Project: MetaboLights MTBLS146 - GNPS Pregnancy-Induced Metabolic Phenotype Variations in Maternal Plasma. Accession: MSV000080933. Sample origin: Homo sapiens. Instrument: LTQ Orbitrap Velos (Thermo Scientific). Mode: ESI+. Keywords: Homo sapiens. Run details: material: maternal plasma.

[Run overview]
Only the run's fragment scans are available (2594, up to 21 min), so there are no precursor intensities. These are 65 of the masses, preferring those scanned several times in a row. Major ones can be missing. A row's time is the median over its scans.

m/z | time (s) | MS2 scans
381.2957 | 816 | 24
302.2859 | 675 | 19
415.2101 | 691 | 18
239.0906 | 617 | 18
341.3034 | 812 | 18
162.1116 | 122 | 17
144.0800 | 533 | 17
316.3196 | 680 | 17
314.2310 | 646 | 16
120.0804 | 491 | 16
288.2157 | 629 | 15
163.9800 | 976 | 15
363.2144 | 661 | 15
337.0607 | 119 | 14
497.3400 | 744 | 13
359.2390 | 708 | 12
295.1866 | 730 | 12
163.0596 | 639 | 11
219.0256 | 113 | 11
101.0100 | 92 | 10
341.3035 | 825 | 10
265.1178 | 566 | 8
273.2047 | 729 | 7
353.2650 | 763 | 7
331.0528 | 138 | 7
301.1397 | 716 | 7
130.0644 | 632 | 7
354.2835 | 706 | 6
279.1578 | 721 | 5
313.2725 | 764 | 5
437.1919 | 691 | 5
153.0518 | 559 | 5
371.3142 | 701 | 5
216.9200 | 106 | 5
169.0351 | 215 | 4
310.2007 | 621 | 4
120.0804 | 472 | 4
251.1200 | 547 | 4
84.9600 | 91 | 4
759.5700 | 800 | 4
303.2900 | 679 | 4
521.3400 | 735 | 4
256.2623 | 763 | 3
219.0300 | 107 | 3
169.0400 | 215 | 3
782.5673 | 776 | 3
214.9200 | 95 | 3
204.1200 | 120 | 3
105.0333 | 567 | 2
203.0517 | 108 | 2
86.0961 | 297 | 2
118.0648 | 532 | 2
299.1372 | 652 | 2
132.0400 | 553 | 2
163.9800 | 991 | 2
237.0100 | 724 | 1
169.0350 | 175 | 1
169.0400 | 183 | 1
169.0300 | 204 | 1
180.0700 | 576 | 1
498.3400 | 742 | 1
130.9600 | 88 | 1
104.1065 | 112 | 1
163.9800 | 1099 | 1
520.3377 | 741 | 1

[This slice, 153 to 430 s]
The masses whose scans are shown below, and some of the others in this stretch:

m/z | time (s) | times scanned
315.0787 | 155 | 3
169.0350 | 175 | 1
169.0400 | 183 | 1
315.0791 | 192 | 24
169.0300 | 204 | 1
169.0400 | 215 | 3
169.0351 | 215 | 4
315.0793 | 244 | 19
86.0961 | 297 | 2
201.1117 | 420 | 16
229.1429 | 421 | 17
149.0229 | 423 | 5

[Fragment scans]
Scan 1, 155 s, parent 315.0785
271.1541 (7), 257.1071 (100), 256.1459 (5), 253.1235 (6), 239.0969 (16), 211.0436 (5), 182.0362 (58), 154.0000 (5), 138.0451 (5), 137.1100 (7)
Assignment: Ion formula probably C10H16N2NaO8+. A better scan would help confirm this. Much of the strong signal is not assigned to this ion.

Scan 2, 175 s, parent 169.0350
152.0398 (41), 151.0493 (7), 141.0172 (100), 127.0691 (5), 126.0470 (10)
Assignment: [M+H]+ of C5H4N4O3, probably Uric acid, O=c1[nH]c(=O)c2[nH]c(O)nc2[nH]1. A better scan would help confirm this.
Possible structures for C5H4N4O3 [M+H]+ (probability): Uric acid, O=c1[nH]c(=O)c2[nH]c(O)nc2[nH]1 0.74 | other 0.26

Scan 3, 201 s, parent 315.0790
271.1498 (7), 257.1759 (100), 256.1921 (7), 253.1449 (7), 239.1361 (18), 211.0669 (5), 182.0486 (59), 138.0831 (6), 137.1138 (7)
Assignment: Composition C10H16N2NaO8+; not identified further. A better scan would help confirm this. Much of the strong signal is not assigned to this ion.

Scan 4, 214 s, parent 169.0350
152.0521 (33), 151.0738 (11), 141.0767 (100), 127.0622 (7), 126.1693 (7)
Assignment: Ion formula probably C5H5N4O3+. A better scan would help confirm this. Much of the strong signal is not assigned to this ion.

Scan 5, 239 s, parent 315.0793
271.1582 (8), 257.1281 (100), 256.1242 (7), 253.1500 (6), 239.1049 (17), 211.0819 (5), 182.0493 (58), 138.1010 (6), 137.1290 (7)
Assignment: Composition C10H16N2NaO8+; not identified further. A better scan would help confirm this. Much of the strong signal is not assigned to this ion.

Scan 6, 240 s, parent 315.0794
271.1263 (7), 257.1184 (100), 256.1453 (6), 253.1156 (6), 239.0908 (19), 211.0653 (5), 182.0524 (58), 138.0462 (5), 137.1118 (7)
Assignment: Composition C10H16N2NaO8+; not identified further. A better scan would help confirm this. Much of the strong signal is not assigned to this ion.

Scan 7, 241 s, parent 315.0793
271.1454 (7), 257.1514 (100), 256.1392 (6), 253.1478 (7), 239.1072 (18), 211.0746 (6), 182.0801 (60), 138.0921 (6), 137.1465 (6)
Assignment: Ion formula probably C10H16N2NaO8+. A better scan would help confirm this. Much of the strong signal is not assigned to this ion.

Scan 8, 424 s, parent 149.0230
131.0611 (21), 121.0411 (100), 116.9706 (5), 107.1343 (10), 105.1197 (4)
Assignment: Ion formula probably C8H5O3+. A better scan would help confirm this. Much of the strong signal is not assigned to this ion.

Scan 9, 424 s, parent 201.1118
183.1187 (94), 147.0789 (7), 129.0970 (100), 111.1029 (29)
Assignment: Ion formula probably C10H17O4+. A better scan would help confirm this. Much of the strong signal is not assigned to this ion.

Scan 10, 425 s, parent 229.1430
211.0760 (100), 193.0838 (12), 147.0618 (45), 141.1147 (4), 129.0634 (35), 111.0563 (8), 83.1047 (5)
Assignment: Composition C12H21O4+; not identified further. A better scan would help confirm this. Much of the strong signal is not assigned to this ion.

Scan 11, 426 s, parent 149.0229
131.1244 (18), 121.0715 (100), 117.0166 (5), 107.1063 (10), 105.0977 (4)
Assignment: Ion formula probably C8H5O3+. A better scan would help confirm this. Much of the strong signal is not assigned to this ion.

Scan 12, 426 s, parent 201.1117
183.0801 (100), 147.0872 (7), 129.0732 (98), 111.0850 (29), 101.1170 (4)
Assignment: Ion formula probably C10H17O4+. A better scan would help confirm this. Much of the strong signal is not assigned to this ion.

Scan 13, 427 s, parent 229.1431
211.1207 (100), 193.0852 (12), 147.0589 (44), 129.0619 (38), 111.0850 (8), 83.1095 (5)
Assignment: Composition C12H21O4+; not identified further. A better scan would help confirm this. Much of the strong signal is not assigned to this ion.

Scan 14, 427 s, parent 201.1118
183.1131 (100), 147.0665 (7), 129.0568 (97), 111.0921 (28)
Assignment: Ion formula probably C10H17O4+. A better scan would help confirm this. Much of the strong signal is not assigned to this ion.

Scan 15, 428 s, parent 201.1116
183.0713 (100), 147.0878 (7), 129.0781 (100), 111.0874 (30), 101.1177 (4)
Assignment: Ion formula probably C10H17O4+. A better scan would help confirm this. Much of the strong signal is not assigned to this ion.

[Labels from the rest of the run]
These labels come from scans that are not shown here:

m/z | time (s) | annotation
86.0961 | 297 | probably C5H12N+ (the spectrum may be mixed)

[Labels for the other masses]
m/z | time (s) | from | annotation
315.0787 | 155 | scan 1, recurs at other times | tentatively C10H16N2NaO8+ (the spectrum may be mixed) (perhaps background, or a peak's tail)
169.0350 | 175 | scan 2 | likely Uric acid, C5H4N4O3 [M+H]+
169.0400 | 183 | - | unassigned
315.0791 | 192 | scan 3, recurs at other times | probably C10H16N2NaO8+ (the spectrum may be mixed) (perhaps background, or a peak's tail)
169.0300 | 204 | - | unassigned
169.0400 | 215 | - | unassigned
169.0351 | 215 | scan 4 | tentatively C5H5N4O3+ (the spectrum may be mixed)
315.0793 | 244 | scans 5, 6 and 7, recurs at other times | probably C10H16N2NaO8+ (the spectrum may be mixed) (perhaps background, or a peak's tail)
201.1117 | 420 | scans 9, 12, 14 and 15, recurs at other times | tentatively C10H17O4+ (the spectrum may be mixed) (perhaps background, or a peak's tail)
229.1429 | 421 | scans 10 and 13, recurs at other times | probably C12H21O4+ (the spectrum may be mixed) (perhaps background, or a peak's tail)
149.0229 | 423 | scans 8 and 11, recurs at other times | tentatively C8H5O3+ (the spectrum may be mixed) (perhaps background, or a peak's tail)